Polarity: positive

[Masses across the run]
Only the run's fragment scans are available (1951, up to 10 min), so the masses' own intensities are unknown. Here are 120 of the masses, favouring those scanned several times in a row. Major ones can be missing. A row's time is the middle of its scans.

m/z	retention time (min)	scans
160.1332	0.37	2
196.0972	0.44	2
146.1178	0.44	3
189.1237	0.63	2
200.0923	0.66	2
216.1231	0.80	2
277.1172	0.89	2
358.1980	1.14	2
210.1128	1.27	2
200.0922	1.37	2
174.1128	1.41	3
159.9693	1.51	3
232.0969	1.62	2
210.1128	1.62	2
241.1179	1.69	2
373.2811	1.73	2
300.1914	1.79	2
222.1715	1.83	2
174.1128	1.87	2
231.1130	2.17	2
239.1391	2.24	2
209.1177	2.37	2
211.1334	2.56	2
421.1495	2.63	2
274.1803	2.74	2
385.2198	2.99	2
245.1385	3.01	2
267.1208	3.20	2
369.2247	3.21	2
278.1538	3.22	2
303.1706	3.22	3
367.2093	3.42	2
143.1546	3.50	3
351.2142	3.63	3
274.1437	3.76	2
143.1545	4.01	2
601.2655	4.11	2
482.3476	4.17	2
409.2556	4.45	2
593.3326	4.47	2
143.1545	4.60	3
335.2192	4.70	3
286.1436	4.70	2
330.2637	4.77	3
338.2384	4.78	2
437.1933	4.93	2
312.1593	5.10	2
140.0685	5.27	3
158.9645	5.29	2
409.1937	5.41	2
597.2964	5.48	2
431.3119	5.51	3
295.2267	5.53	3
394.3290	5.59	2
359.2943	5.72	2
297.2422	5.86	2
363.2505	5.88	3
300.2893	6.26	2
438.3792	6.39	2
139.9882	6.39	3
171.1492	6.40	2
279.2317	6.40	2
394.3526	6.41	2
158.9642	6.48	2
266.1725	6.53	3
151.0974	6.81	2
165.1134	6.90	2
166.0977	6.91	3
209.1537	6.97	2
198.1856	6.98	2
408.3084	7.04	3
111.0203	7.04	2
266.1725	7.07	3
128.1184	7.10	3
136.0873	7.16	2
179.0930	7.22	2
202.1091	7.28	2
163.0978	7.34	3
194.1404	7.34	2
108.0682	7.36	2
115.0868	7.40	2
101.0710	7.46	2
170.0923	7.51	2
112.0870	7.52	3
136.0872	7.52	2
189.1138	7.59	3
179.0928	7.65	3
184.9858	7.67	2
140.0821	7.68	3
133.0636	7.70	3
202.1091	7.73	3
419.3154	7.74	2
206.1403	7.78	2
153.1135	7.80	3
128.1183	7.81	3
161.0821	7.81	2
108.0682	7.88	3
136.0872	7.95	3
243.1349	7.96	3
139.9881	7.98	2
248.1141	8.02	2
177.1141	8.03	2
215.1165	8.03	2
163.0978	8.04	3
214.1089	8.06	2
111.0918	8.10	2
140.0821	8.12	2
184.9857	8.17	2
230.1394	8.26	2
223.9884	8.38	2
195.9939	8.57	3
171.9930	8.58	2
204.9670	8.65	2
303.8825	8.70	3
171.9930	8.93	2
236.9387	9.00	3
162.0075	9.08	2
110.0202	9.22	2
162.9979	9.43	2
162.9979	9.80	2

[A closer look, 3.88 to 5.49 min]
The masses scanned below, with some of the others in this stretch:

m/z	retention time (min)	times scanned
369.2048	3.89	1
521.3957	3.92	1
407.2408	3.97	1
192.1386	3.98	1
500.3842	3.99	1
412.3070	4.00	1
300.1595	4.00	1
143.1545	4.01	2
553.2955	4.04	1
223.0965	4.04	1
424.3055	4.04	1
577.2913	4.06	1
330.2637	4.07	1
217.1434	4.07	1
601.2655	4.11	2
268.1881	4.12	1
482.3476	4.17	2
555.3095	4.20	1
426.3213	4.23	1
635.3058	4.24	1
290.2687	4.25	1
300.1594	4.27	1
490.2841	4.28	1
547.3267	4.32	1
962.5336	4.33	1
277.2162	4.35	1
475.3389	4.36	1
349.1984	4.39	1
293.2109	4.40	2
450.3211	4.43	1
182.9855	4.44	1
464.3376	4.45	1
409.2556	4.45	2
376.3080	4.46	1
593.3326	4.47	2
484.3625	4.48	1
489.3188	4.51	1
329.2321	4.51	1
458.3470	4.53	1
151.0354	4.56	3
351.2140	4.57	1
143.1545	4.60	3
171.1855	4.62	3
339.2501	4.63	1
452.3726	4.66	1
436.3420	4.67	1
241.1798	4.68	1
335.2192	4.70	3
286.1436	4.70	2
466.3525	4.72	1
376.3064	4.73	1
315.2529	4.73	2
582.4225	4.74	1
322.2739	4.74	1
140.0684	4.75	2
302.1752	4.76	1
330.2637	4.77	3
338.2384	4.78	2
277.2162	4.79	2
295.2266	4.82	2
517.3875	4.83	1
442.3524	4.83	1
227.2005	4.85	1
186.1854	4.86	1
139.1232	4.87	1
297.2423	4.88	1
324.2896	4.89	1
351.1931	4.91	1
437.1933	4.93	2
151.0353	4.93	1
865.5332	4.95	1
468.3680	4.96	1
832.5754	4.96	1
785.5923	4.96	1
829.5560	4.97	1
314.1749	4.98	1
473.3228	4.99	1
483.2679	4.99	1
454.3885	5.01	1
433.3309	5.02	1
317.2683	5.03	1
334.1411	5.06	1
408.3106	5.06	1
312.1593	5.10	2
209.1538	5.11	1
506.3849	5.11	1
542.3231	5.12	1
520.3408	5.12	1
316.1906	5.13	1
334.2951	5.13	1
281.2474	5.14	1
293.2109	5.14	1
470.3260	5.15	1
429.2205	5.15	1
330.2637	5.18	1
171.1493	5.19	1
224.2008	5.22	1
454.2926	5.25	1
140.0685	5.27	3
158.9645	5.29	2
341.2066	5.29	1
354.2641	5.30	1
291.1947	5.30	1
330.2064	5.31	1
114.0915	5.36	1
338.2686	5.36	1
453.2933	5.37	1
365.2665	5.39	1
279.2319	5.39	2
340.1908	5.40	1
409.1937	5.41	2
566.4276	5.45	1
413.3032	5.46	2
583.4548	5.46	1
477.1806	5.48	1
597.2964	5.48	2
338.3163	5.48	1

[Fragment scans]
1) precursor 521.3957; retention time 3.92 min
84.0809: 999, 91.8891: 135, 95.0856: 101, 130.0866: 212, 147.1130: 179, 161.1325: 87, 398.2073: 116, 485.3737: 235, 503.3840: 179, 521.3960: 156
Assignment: [M+H]+ of C30H52N2O5; a weak lead is CC(CCC(=O)NCCCCC(N)C(=O)O)C1CCC2C3CCC4CC(O)CCC4(C)C3CC(O)C12C or something close to it. Likely class: Steroids and steroid derivatives.
Fragment ions:
84.0809 C5H10N+
95.0856 C7H11+
130.0866 C6H12NO2+
147.1130 C6H15N2O2+
161.1325 C12H17+
485.3737 C30H49N2O3+
503.3840 C30H51N2O4+
521.3960 C30H53N2O5+ precursor
Structure candidates for C30H52N2O5 [M+H]+, most likely first:
CC(CCC(=O)NCCCCC(N)C(=O)O)C1CCC2C3CCC4CC(O)CCC4(C)C3CC(O)C12C 6%
CC(CCC(=O)NCCCCC(N)C(=O)O)C1CCC2C3C(O)CC4CC(O)CCC4(C)C3CCC12C (in silico) 5%
Lys-DCA, CC(CCC(=O)NC(CCCCN)C(=O)O)C1CCC2C3CCC4CC(O)CCC4(C)C3CC(O)C12C 5%
none of these 84%

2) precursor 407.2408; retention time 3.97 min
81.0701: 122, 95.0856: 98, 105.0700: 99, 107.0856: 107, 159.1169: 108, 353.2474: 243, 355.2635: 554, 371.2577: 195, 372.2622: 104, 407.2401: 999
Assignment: Fragments with one fitting formula: 159.1169 C12H15+, 107.0856 C8H11+, 105.0700 C8H9+, 95.0856 C7H11+, 81.0701 C6H9+. Formula: undetermined. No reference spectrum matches.

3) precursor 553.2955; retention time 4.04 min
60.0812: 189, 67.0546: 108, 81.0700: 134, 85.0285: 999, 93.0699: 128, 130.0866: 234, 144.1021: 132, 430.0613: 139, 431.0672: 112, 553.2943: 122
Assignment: Fragments with one fitting formula: 144.1021 C7H14NO2+, 130.0866 C6H12NO2+, 93.0699 C7H9+, 85.0285 C4H5O2+, 81.0700 C6H9+, 67.0546 C5H7+, 60.0812 C3H10N+. Often a marker: 85.0285 (the acylcarnitine marker); isomers are possible. Formula: undetermined. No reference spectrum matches.

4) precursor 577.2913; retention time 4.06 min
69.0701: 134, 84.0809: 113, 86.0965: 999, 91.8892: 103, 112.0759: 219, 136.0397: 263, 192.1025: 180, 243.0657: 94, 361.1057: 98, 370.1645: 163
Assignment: Fragments with one fitting formula: 112.0759 C6H10NO+, 86.0965 C5H12N+, 84.0809 C5H10N+, 69.0701 C5H9+. Often a marker: 86.0965 (leucine or isoleucine immonium); isomers are possible. Formula candidates: C33H41N2O7+, score 0.24. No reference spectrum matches.

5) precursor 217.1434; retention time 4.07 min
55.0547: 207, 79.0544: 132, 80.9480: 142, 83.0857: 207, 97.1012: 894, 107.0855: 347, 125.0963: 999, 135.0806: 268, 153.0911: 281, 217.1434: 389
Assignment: Tentatively azelaic acid monoethyl ester, CCOC(=O)CCCCCCCC(=O)O (C11H20O4, [M+H]+).
Fragment ions:
55.0547 C4H7+
79.0544 C6H7+
83.0857 C6H11+
97.1012 C7H13+
107.0855 C8H11+
125.0963 C8H13O+
135.0806 C9H11O+
153.0911 C9H13O2+
217.1434 C11H21O4+ precursor
Structure candidates for C11H20O4 [M+H]+, most likely first:
azelaic acid monoethyl ester, CCOC(=O)CCCCCCCC(=O)O 53%
Undecanedioic acid, O=C(O)CCCCCCCCCC(=O)O 3%
none of these 44%

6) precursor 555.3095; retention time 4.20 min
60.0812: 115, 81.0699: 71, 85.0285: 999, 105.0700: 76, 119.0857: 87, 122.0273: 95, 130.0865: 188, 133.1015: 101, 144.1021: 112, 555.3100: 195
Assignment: Formula candidates: C28H47N2O7S+, score 0.68. If C28H47N2O7S+: fragments: 144.1021 C7H14NO2+, 133.1015 C10H13+, 130.0865 C6H12NO2+, 122.0273 C3H8NO2S+, 119.0857 C9H11+, 105.0700 C8H9+, 85.0285 C4H5O2+, 81.0699 C6H9+, 60.0812 C3H10N+. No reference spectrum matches.

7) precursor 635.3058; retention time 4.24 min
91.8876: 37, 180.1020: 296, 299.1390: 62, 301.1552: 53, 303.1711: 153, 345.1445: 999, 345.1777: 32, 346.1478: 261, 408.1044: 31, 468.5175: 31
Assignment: Ion C34H43N4O8+, likely [M+H]+ of C34H42N4O8; structure open. Likely class: Tetrapyrroles and derivatives.
Fragment ions:
180.1020 C10H14NO2+
299.1390 C17H19N2O3+
301.1552 C17H21N2O3+
303.1711 C17H23N2O3+
345.1445 C18H21N2O5+

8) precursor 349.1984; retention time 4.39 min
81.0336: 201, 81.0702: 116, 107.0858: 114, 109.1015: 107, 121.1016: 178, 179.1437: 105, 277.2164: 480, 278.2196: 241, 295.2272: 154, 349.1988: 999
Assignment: Ion formula probably C18H30NaO5+. This spectrum alone may not be enough to confirm it.
Fragment ions:
81.0336 C5H5O+
81.0702 C6H9+
107.0858 C8H11+
109.1015 C8H13+
121.1016 C9H13+
179.1437 C12H19O+
349.1988 C18H30NaO5+ precursor

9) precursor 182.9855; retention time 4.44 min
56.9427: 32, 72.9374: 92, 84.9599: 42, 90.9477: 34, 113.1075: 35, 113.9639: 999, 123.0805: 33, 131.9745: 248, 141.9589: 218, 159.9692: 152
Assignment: Likely inorganic or metal-containing ion.

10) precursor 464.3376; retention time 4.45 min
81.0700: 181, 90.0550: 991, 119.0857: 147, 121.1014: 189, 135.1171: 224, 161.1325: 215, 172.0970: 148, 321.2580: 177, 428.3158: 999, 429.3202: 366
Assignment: Likely Ala-DCA, CC(NC(=O)CCC(C)C1CCC2C3CCC4CC(O)CCC4(C)C3CC(O)C12C)C(=O)O or a close isomer (C27H45NO5, [M+H]+). Likely class: Steroids and steroid derivatives.
Fragment ions:
81.0700 C6H9+
90.0550 C3H8NO2+
119.0857 C9H11+
121.1014 C9H13+
135.1171 C10H15+
161.1325 C12H17+
172.0970 C8H14NO3+
321.2580 C24H33+
428.3158 C27H42NO3+

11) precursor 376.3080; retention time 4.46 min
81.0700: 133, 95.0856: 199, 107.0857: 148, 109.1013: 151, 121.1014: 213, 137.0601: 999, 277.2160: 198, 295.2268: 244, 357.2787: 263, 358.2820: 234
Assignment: Fragments with one fitting formula: 137.0601 C8H9O2+, 121.1014 C9H13+, 109.1013 C8H13+, 107.0857 C8H11+, 95.0856 C7H11+, 81.0700 C6H9+. Formula: undetermined. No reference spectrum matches.

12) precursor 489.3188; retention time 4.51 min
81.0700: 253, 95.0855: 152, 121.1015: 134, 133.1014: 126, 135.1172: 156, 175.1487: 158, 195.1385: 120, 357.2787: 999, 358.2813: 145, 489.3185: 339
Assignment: Ion formula probably C27H46NaO6+. Likely class: Steroids and steroid derivatives.
Fragment ions:
81.0700 C6H9+
95.0855 C7H11+
121.1015 C9H13+
133.1014 C10H13+
135.1172 C10H15+
175.1487 C13H19+
195.1385 C12H19O2+
357.2787 C24H37O2+
489.3185 C27H46NaO6+ precursor
Structure candidates for C27H46O6 [M+Na]+, most likely first:
CC(CCC(=O)OCC(O)CO)C1CCC2C3C(O)CC4CC(O)CCC4(C)C3CCC12C (in silico) 20%
none of these 80%

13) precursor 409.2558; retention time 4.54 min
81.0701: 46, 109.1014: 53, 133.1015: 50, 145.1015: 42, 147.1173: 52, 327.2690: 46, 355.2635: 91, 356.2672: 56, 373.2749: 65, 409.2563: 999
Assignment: Ion formula probably C21H38NaO6+. This ion alone may not settle the call.

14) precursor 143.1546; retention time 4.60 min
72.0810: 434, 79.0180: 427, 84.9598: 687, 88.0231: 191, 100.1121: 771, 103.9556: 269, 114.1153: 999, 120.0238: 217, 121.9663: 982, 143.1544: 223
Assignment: Ion C8H19N2+, likely [M+H]+ of C8H18N2; structure open. Some main peaks are unassigned, so the spectrum may be mixed.

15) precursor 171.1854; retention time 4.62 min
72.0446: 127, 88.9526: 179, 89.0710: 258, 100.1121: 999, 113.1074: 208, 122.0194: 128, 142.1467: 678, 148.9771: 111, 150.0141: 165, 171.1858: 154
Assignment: Ion C10H23N2+, likely [M+H]+ of C10H22N2; structure open.
Fragment ions:
100.1121 C6H14N+
113.1074 C6H13N2+
171.1858 C10H23N2+ precursor

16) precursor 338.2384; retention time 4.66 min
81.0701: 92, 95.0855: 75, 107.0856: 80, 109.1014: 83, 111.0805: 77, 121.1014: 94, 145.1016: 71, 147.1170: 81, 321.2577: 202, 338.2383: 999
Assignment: Ion formula probably C18H34NaO4+. What was isolated is the M+1 isotope of that ion.

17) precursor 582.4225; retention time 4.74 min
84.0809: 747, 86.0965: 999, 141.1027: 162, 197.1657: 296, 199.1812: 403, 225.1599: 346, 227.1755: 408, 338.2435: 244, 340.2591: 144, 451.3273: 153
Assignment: Ion formula probably C30H56N5O6+. Likely class: Carboxylic acids and derivatives.
Fragment ions:
84.0809 C5H10N+
86.0965 C5H12N+
141.1027 C7H13N2O+
197.1657 C11H21N2O+
199.1812 C11H23N2O+
225.1599 C12H21N2O2+
227.1755 C12H23N2O2+
338.2435 C18H32N3O3+
340.2591 C18H34N3O3+
451.3273 C24H43N4O4+

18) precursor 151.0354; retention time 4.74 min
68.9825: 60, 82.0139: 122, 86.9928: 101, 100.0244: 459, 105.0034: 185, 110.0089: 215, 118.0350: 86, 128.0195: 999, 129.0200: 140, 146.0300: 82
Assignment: Likely magnesium adduct ion: MgC5H7N2O2+.

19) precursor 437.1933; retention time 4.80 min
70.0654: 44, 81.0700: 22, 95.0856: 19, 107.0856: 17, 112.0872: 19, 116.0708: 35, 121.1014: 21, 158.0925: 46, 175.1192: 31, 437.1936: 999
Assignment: Fragments with one fitting formula: 158.0925 C6H12N3O2+, 121.1014 C9H13+, 116.0708 C5H10NO2+, 112.0872 C5H10N3+, 107.0856 C8H11+, 95.0856 C7H11+, 81.0700 C6H9+, 70.0654 C4H8N+. Often a marker: 70.0654 (proline immonium); isomers are possible. Formula candidates: C22H25N6O4+, score 0.35. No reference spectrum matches.

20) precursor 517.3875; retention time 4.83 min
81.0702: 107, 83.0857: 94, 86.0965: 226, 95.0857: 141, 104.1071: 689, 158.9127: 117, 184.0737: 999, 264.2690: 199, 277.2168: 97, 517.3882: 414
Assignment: Fragments with one fitting formula: 104.1071 C5H14NO+, 95.0857 C7H11+, 86.0965 C5H12N+, 83.0857 C6H11+, 81.0702 C6H9+. Often a marker: 104.1071 (choline); isomers are possible. Formula: undetermined. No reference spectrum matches.

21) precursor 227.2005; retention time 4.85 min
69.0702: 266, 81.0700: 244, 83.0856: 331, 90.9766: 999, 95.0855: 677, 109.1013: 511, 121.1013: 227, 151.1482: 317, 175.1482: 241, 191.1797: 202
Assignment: Ion C14H27O2+, likely [M+H]+ of C14H26O2; structure open.
Fragment ions:
69.0702 C5H9+
81.0700 C6H9+
83.0856 C6H11+
95.0855 C7H11+
109.1013 C8H13+
121.1013 C9H13+
151.1482 C11H19+
175.1482 C13H19+
191.1797 C14H23+

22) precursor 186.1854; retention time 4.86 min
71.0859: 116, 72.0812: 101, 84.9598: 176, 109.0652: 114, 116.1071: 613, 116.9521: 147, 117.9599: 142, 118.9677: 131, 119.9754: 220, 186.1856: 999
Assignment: Ion C11H24NO+, likely [M+H]+ of C11H23NO; structure open.

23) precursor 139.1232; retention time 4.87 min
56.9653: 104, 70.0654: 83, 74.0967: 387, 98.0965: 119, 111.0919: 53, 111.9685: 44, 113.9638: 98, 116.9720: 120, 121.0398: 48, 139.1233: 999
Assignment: Ion formula probably C8H15N2+. A better scan would help confirm this.
Fragment ions:
70.0654 C4H8N+
74.0967 C4H12N+
98.0965 C6H12N+
111.0919 C6H11N2+
139.1233 C8H15N2+ precursor

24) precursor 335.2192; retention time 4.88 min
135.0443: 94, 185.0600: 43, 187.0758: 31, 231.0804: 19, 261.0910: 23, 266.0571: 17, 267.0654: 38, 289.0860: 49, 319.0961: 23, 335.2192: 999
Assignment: Ion formula probably C18H32NaO4+. A better scan would help confirm this.

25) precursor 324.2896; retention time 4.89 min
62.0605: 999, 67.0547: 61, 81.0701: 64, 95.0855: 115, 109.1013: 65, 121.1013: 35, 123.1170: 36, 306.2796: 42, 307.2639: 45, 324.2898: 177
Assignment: Lipid NAE 18:2 (C20H37NO2, [M+H]+); chains and positions are not fixed.
Fragment ions:
62.0605 C2H8NO+
67.0547 C5H7+
81.0701 C6H9+
95.0855 C7H11+
109.1013 C8H13+
306.2796 C20H36NO+
307.2639 C20H35O2+
324.2898 C20H38NO2+ precursor

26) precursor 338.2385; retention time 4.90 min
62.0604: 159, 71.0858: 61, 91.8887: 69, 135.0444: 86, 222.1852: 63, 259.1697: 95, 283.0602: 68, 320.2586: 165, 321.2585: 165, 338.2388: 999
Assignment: Fragments with one fitting formula: 71.0858 C5H11+, 62.0604 C2H8NO+. Formula: undetermined. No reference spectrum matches.

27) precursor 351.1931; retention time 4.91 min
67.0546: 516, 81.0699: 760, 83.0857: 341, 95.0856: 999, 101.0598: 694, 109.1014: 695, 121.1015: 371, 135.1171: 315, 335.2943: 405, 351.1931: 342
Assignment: Ion formula probably C18H32KO4+. This ion alone may not settle the call.
Fragment ions:
67.0546 C5H7+
81.0699 C6H9+
83.0857 C6H11+
95.0856 C7H11+
101.0598 C5H9O2+
109.1014 C8H13+
121.1015 C9H13+
135.1171 C10H15+
351.1931 C18H32KO4+ precursor

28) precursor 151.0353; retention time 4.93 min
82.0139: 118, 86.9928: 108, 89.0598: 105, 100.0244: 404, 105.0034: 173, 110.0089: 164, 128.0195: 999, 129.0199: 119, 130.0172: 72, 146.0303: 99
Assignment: Likely magnesium adduct ion: MgC5H7N2O2+.

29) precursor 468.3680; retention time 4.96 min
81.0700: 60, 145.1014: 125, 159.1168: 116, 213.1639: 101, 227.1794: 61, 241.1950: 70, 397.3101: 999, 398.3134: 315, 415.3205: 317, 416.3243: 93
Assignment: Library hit: trihydroxycholestanoic acid; C27H46O5; [M+NH4]+; C12(C)C(O)CC3C(C(O)CC4CC(O)CCC43C)C1CCC2C(C)CCCC(C)C(=O)O. Compound class: Steroids and steroid derivatives.
Fragment ions:
81.0700 C6H9+
145.1014 C11H13+
159.1168 C12H15+
213.1639 C16H21+
227.1794 C17H23+
241.1950 C18H25+
397.3101 C27H41O2+
415.3205 C27H43O3+

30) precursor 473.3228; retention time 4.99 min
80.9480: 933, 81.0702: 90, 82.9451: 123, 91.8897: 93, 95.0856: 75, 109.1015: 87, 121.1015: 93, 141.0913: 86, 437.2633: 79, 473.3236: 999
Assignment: Appears at about the same time as scan 29, and the two masses fit one molecule, C27H46O5, as [M+NH4]+ there and [M+Na]+ here. So this ion is probably C27H46NaO5+.

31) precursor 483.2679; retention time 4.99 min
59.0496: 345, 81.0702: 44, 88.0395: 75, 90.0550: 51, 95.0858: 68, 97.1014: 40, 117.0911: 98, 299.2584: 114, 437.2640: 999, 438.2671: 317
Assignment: Mass differences fit CH2O2 to 437.2640. Fragments with one fitting formula: 117.0911 C6H13O2+, 95.0858 C7H11+, 90.0550 C3H8NO2+, 88.0395 C3H6NO2+, 59.0496 C3H7O+. Formula: undetermined. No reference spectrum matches.

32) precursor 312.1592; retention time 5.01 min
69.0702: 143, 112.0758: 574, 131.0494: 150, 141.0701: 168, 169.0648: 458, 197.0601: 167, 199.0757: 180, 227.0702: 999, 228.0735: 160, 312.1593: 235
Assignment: [M+H]+ of C19H21NO3, probably Piperettine, O=C(C=CC=CC=Cc1ccc2c(c1)OCO2)N1CCCCC1. Likely class: Benzodioxoles.
Fragment ions:
69.0702 C5H9+
112.0758 C6H10NO+ from *C(=O)N1CCCCC1
131.0494 C9H7O+
141.0701 C11H9+
169.0648 C12H9O+
197.0601 C13H9O2+
199.0757 C13H11O2+ from *C=CC=CC=Cc1ccc2c(c1)OCO2
227.0702 C14H11O3+ from *C(=O)C=CC=CC=Cc1ccc2c(c1)OCO2
312.1593 C19H22NO3+ precursor
Structure candidates for C19H21NO3 [M+H]+, most likely first:
Piperettine, O=C(C=CC=CC=Cc1ccc2c(c1)OCO2)N1CCCCC1 72%
none of these 28%

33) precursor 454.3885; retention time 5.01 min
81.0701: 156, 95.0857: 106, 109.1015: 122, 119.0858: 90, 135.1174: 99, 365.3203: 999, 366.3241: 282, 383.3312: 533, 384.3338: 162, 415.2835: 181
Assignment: Ion C27H52NO4+, likely [M+NH4]+ of C27H48O4; structure open. Likely class: Steroids and steroid derivatives.
Fragment ions:
81.0701 C6H9+
95.0857 C7H11+
109.1015 C8H13+
119.0858 C9H11+
135.1174 C10H15+
365.3203 C27H41+
383.3312 C27H43O+
Structure candidates for C27H48O4 [M+NH4]+, most likely first:
Cholestane-3,7,12,25-tetrol, CC(CCCC(C)(C)O)C1CCC2C3C(O)CC4CC(O)CCC4(C)C3CC(O)C12C 11%
5beta-cholestane-3alpha,7alpha,12alpha,26-tetrol, CC(CO)CCCC(C)C1CCC2C3C(O)CC4CC(O)CCC4(C)C3CC(O)C12C 8%
5beta-cholestane-3alpha,7alpha,12alpha,24-tetrol, CC(C)C(O)CCC(C)C1CCC2C3C(O)CC4CC(O)CCC4(C)C3CC(O)C12C 5%
5beta-Cholestane-3alpha,7alpha,12alpha,23-tetrol, CC(C)CC(O)CC(C)C1CCC2C3C(O)CC4CC(O)CCC4(C)C3CC(O)C12C 3%
none of these 73%

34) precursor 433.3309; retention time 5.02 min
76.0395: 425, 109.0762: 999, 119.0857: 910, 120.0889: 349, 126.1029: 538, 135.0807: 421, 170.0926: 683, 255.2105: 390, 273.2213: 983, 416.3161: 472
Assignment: Ion formula probably C27H45O4+.
Fragment ions:
119.0857 C9H11+
135.0807 C9H11O+
255.2105 C19H27+
273.2213 C19H29O+
Structure candidates for C27H44O4 [M+H]+, most likely first:
CC1COC(C2(O)OC3CC4C5CCC6CC(O)CCC6(C)C5CCC4(C)C3C2C)C1 14%
CC1COC2(OC3CC4C5CCC6CC(O)CCC6(C)C5CCC4(C)C3C2C)C(O)C1 6%
Barbourgenin, CC1C2C(CC3C4CCC5CC(O)CCC5(C)C4CCC32C)OC12CCC(CO)CO2 6%
CC1COC2(OC3CC4C5CCC6CC(O)CCC6(C)C5CCC4(C)C3C2C)C1CO 6%
none of these 68%

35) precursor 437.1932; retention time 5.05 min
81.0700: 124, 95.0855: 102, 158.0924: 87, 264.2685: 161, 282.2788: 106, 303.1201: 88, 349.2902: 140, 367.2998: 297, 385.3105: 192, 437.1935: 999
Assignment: Fragments with one fitting formula: 158.0924 C6H12N3O2+, 95.0855 C7H11+, 81.0700 C6H9+. Formula: undetermined. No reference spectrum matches.

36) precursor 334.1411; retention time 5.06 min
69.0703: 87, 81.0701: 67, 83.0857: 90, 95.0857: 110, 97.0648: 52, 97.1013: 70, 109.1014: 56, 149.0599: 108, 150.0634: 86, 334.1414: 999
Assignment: Elutes with scan 32, and the two masses fit one molecule, C19H21NO3, as [M+H]+ there and [M+Na]+ here. Without that clue: Fragments with one fitting formula: 109.1014 C8H13+, 97.1013 C7H13+, 97.0648 C6H9O+, 95.0857 C7H11+, 83.0857 C6H11+, 81.0701 C6H9+, 69.0703 C5H9+. Formula: undetermined. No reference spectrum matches.

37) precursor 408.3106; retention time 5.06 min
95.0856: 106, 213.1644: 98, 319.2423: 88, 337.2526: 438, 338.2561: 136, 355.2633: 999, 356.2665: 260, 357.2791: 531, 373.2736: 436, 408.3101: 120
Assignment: [M+NH4]+ of C24H38O4; a weak lead is 7alpha-hydroxy-3-oxo-5beta-cholan-24-oate, CC(CCC(=O)O)C1CCC2C3C(O)CC4CC(=O)CCC4(C)C3CCC12C or something close to it. Likely class: Steroids and steroid derivatives.
Fragment ions:
95.0856 C7H11+
213.1644 C16H21+
319.2423 C24H31+
337.2526 C24H33O+
355.2633 C24H35O2+
373.2736 C24H37O3+
408.3101 C24H42NO4+ precursor
Structure candidates for C24H38O4 [M+NH4]+, most likely first:
7alpha-hydroxy-3-oxo-5beta-cholan-24-oate, CC(CCC(=O)O)C1CCC2C3C(O)CC4CC(=O)CCC4(C)C3CCC12C 41%
12alpha-hydroxy-3-oxo-5beta-cholan-24-oate, CC(CCC(=O)O)C1CCC2C3CCC4CC(=O)CCC4(C)C3CC(O)C12C 24%
3beta-Hydroxy-11-oxo-5beta-cholan-24-oic Acid, CC(CCC(=O)O)C1CCC2C3CCC4CC(O)CCC4(C)C3C(=O)CC12C 6%
CC(CCC(=O)O)C1CCC2C3CC(=O)C4CC(O)CCC4(C)C3CCC12C 5%
none of these 24%

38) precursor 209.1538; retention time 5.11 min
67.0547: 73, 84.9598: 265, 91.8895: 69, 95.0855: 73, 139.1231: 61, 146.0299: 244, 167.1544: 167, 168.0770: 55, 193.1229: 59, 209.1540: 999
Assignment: Fragments with one fitting formula: 167.1544 C10H19N2+, 139.1231 C8H15N2+, 95.0855 C7H11+, 67.0547 C5H7+. Formula: undetermined. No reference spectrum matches.

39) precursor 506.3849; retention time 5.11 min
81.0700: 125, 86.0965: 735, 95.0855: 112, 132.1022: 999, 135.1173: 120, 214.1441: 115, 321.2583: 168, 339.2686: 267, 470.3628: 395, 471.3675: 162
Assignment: Likely leucinodeoxycholic acid, CC(C)CC(NC(=O)CCC(C)C1CCC2C3CCC4CC(O)CCC4(C)C3CC(O)C12C)C(=O)O or a close isomer (C30H51NO5, [M+H]+). Likely class: Steroids and steroid derivatives.
Fragment ions:
81.0700 C6H9+
86.0965 C5H12N+
95.0855 C7H11+
132.1022 C6H14NO2+
135.1173 C10H15+
214.1441 C11H20NO3+
470.3628 C30H48NO3+

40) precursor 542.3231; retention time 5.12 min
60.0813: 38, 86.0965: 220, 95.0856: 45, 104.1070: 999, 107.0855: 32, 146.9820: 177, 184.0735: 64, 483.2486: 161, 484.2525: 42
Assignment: Ion C26H50NNaO7P+, likely [M+Na]+ of C26H50NO7P; structure open. Likely class: Glycerophospholipids.
Fragment ions:
86.0965 C5H12N+
95.0856 C7H11+
104.1070 C5H14NO+
146.9820 C2H5NaO4P+
483.2486 C23H41NaO7P+

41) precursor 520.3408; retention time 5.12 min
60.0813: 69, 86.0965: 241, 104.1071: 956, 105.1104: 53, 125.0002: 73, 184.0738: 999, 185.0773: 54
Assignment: Elutes with scan 40, and together they fit one molecule, C26H50NO7P, as [M+Na]+ there and [M+H]+ here. Lipid: LPC 18:2 (C26H50NO7P, [M+H]+).
Fragment ions:
60.0813 C3H10N+
86.0965 C5H12N+
104.1071 C5H14NO+
125.0002 C2H6O4P+
184.0738 C5H15NO4P+

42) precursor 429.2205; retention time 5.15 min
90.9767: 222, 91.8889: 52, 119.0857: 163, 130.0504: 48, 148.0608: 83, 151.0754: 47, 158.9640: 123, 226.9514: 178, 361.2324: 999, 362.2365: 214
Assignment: Fragments with one fitting formula: 148.0608 C5H10NO4+, 119.0857 C9H11+. Formula candidates: C24H33N2O3S+, score 0.12. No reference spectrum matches.

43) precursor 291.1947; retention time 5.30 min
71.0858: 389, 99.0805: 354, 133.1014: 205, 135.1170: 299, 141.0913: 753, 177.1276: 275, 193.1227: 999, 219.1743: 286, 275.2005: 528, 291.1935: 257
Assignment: Ion formula probably C18H27O3+. Possibly formed in the source.
Fragment ions:
71.0858 C5H11+
99.0805 C6H11O+
133.1014 C10H13+
135.1170 C10H15+
141.0913 C8H13O2+
177.1276 C12H17O+
193.1227 C12H17O2+
219.1743 C15H23O+
291.1935 C18H27O3+ precursor

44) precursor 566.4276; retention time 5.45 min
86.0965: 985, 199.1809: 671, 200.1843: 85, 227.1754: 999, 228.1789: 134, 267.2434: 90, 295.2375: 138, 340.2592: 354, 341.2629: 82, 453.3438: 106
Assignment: Ion C30H56N5O5+, likely [M+H]+ of C30H55N5O5; structure open. Likely class: Carboxylic acids and derivatives.
Fragment ions:
86.0965 C5H12N+
199.1809 C11H23N2O+
227.1754 C12H23N2O2+
267.2434 C16H31N2O+
295.2375 C17H31N2O2+
340.2592 C18H34N3O3+
453.3438 C24H45N4O4+
Structure candidates for C30H55N5O5 [M+H]+, most likely first:
CC(C)CC1NC(=O)C(CC(C)C)NC(=O)C(CC(C)C)NC(=O)C(CC(C)C)NC(=O)C(CC(C)C)NC1=O 19%
Viscumamide, CCC(C)C1NC(=O)C(CC(C)C)NC(=O)C(C(C)CC)NC(=O)C(CC(C)C)NC(=O)C(CC(C)C)NC1=O 13%
Clavatustide C, CCC(C)C1NC(=O)C(CC(C)C)NC(=O)C(CC(C)C)NC(=O)C(CC(C)C)NC(=O)C(C(C)CC)NC1=O 7%
Cyclo-(L-Ile-Leu-Leu-Leu-Leu), CCC(C)C1NC(=O)C(CC(C)C)NC(=O)C(CC(C)C)NC(=O)C(CC(C)C)NC(=O)C(CC(C)C)NC1=O 7%
none of these 54%

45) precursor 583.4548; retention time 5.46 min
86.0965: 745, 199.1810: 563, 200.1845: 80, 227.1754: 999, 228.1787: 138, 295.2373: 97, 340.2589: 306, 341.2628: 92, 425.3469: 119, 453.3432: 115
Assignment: Elutes with scan 44, and the two masses fit one molecule, C30H55N5O5, as [M+H]+ there and [M+NH4]+ here. The ion is then C30H59N6O5+.
Fragment ions:
86.0965 C5H12N+
199.1810 C11H23N2O+
227.1754 C12H23N2O2+
340.2589 C18H34N3O3+
453.3432 C24H45N4O4+
Structure candidates, most likely first:
Viscumamide, CCC(C)C1NC(=O)C(CC(C)C)NC(=O)C(C(C)CC)NC(=O)C(CC(C)C)NC(=O)C(CC(C)C)NC1=O as [M+NH4]+ 12%
CC(C)CC(N)C(=O)NC(CC(C)C)C(=O)NC(CC(C)C)C(=O)NC(CC(C)C)C(=O)NC(CC(C)C)C(N)=O as [M+H]+ (in silico) 6%
Clavatustide C, CCC(C)C1NC(=O)C(CC(C)C)NC(=O)C(CC(C)C)NC(=O)C(CC(C)C)NC(=O)C(C(C)CC)NC1=O as [M+NH4]+ 6%
none of these 76%

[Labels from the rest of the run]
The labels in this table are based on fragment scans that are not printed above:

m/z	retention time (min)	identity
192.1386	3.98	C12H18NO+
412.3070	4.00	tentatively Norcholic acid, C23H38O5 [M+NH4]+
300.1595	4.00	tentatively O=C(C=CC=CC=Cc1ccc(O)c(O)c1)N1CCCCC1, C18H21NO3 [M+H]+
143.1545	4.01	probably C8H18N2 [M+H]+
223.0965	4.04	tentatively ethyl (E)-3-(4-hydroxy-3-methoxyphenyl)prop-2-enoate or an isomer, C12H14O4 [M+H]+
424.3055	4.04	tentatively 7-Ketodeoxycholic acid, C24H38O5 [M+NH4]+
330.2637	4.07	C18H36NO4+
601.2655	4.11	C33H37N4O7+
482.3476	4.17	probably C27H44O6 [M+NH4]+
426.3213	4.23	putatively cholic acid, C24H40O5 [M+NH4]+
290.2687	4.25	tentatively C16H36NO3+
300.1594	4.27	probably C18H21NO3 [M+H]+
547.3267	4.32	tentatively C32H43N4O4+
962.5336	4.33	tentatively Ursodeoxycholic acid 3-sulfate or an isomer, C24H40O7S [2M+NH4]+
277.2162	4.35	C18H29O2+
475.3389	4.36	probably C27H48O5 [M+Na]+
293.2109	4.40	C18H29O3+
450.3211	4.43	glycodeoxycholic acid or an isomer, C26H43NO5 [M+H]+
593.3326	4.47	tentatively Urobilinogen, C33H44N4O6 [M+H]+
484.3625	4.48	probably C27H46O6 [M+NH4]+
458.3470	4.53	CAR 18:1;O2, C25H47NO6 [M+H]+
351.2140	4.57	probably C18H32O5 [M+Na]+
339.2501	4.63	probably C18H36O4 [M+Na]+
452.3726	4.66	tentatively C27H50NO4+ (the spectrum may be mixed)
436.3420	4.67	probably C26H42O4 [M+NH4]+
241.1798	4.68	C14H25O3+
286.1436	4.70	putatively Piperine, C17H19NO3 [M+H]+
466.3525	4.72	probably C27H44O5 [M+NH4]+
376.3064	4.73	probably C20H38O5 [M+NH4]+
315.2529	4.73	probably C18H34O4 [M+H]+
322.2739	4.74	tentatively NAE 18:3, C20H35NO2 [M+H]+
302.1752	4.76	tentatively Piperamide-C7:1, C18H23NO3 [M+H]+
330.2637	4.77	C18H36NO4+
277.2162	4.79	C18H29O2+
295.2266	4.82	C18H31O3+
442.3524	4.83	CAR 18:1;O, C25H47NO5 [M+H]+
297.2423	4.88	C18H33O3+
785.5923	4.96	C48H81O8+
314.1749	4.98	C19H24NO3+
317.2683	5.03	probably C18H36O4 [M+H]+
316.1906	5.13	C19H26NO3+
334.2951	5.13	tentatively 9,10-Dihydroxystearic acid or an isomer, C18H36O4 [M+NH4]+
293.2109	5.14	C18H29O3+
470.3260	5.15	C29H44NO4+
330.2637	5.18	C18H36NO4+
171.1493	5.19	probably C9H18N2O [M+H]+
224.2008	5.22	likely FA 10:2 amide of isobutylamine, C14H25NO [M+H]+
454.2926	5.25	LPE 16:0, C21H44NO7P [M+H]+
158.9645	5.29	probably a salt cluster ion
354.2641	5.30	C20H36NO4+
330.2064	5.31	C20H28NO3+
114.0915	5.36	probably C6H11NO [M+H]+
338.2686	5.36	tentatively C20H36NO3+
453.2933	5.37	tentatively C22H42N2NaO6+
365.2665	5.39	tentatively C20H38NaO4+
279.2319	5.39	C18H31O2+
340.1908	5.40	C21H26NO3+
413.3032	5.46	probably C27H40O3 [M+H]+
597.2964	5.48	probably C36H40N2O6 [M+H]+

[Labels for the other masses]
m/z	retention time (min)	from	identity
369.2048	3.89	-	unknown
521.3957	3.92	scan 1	tentatively CC(CCC(=O)NCCCCC(N)C(=O)O)C1CCC2C3CCC4CC(O)CCC4(C)C3CC(O)C12C or an isomer, C30H52N2O5 [M+H]+
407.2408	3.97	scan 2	unknown
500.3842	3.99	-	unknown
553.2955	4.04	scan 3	unknown
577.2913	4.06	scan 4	unknown
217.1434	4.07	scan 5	tentatively azelaic acid monoethyl ester, C11H20O4 [M+H]+
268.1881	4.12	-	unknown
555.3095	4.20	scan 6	unknown
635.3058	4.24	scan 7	probably C34H42N4O8 [M+H]+
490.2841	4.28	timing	probably [M+NH4]+ of the molecule that gives 962.5336 (tentatively Ursodeoxycholic acid 3-sulfate or an isomer)
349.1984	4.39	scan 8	tentatively C18H30NaO5+
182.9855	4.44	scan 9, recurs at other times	probably an inorganic or metal-containing ion (perhaps background, or a peak's tail)
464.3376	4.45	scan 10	likely Ala-DCA or an isomer, C27H45NO5 [M+H]+
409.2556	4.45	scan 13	tentatively C21H38NaO6+
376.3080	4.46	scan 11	unknown
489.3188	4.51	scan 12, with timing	probably [M+Na]+ of the molecule that gives 484.3625 (C27H46O6)
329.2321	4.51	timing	probably [M+H]+ of the molecule that gives 351.2140 (C18H32O5)
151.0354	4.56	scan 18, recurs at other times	probably a magnesium adduct ion (perhaps background, or a peak's tail)
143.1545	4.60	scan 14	probably C8H18N2 [M+H]+ (the spectrum may be mixed)
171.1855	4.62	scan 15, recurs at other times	probably C10H22N2 [M+H]+ (perhaps background, or a peak's tail)
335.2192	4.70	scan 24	tentatively C18H32NaO4+
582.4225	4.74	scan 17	tentatively C30H56N5O6+
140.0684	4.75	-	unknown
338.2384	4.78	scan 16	perhaps an isotope peak of C18H34NaO4+
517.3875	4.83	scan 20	unknown
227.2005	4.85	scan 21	probably C14H26O2 [M+H]+
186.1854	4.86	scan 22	probably C11H23NO [M+H]+
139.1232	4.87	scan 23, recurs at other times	tentatively C8H15N2+ (perhaps background, or a peak's tail)
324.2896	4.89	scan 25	NAE 18:2, C20H37NO2 [M+H]+
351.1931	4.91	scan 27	tentatively C18H32KO4+
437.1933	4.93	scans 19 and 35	unknown
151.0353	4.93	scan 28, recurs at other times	probably a magnesium adduct ion (perhaps background, or a peak's tail)
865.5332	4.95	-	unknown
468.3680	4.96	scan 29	putatively trihydroxycholestanoic acid, C27H46O5 [M+NH4]+
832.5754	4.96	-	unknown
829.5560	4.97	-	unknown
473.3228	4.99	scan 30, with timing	probably [M+Na]+ of the molecule that gives 468.3680 (putatively trihydroxycholestanoic acid)
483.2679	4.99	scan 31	unknown
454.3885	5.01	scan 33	probably C27H48O4 [M+NH4]+
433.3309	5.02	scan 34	tentatively C27H45O4+
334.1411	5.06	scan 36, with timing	probably [M+Na]+ of the molecule that gives 312.1593 (likely Piperettine)
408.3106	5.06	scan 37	tentatively 7alpha-hydroxy-3-oxo-5beta-cholan-24-oate or an isomer, C24H38O4 [M+NH4]+
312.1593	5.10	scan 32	likely Piperettine, C19H21NO3 [M+H]+
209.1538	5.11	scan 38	unknown
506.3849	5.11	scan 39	likely leucinodeoxycholic acid or an isomer, C30H51NO5 [M+H]+
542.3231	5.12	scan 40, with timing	probably [M+Na]+ of the molecule that gives 520.3408 (LPC 18:2)
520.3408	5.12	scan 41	LPC 18:2, C26H50NO7P [M+H]+
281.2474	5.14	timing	probably [M+H-2H2O]+ of the molecule that gives 334.2951 (tentatively 9,10-Dihydroxystearic acid or an isomer)
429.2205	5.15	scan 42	unknown
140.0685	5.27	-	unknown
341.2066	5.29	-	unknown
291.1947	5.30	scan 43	tentatively C18H27O3+
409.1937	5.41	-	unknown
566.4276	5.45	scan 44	probably C30H55N5O5 [M+H]+
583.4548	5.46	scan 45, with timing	probably [M+NH4]+ of the molecule that gives 566.4276 (C30H55N5O5)
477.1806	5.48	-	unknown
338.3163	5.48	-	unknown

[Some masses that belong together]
- At 4.33 min, 2 masses probably come from one molecule, tentatively Ursodeoxycholic acid 3-sulfate or an isomer (C24H40O7S): 962.5336 [2M+NH4]+ and 490.2841 [M+NH4]+.
- At 4.48 min, 2 masses probably come from one molecule, C27H46O6: 484.3625 [M+NH4]+ and 489.3188 [M+Na]+.
- At 4.57 min, 2 masses probably come from one molecule, C18H32O5: 351.2140 [M+Na]+ and 329.2321 [M+H]+.
- At 4.96 min, 2 masses probably come from one molecule, putatively trihydroxycholestanoic acid (C27H46O5): 468.3680 [M+NH4]+ and 473.3228 [M+Na]+.
- At 5.10 min, 2 masses probably come from one molecule, likely Piperettine (C19H21NO3): 312.1593 [M+H]+ and 334.1411 [M+Na]+.
- At 5.12 min, 2 masses probably come from one molecule, LPC 18:2 (C26H50NO7P): 520.3408 [M+H]+ and 542.3231 [M+Na]+.
- At 5.13 min, 2 masses probably come from one molecule, tentatively 9,10-Dihydroxystearic acid or an isomer (C18H36O4): 334.2951 [M+NH4]+ and 281.2474 [M+H-2H2O]+.
- At 5.45 min, 2 masses probably come from one molecule, C30H55N5O5: 566.4276 [M+H]+ and 583.4548 [M+NH4]+.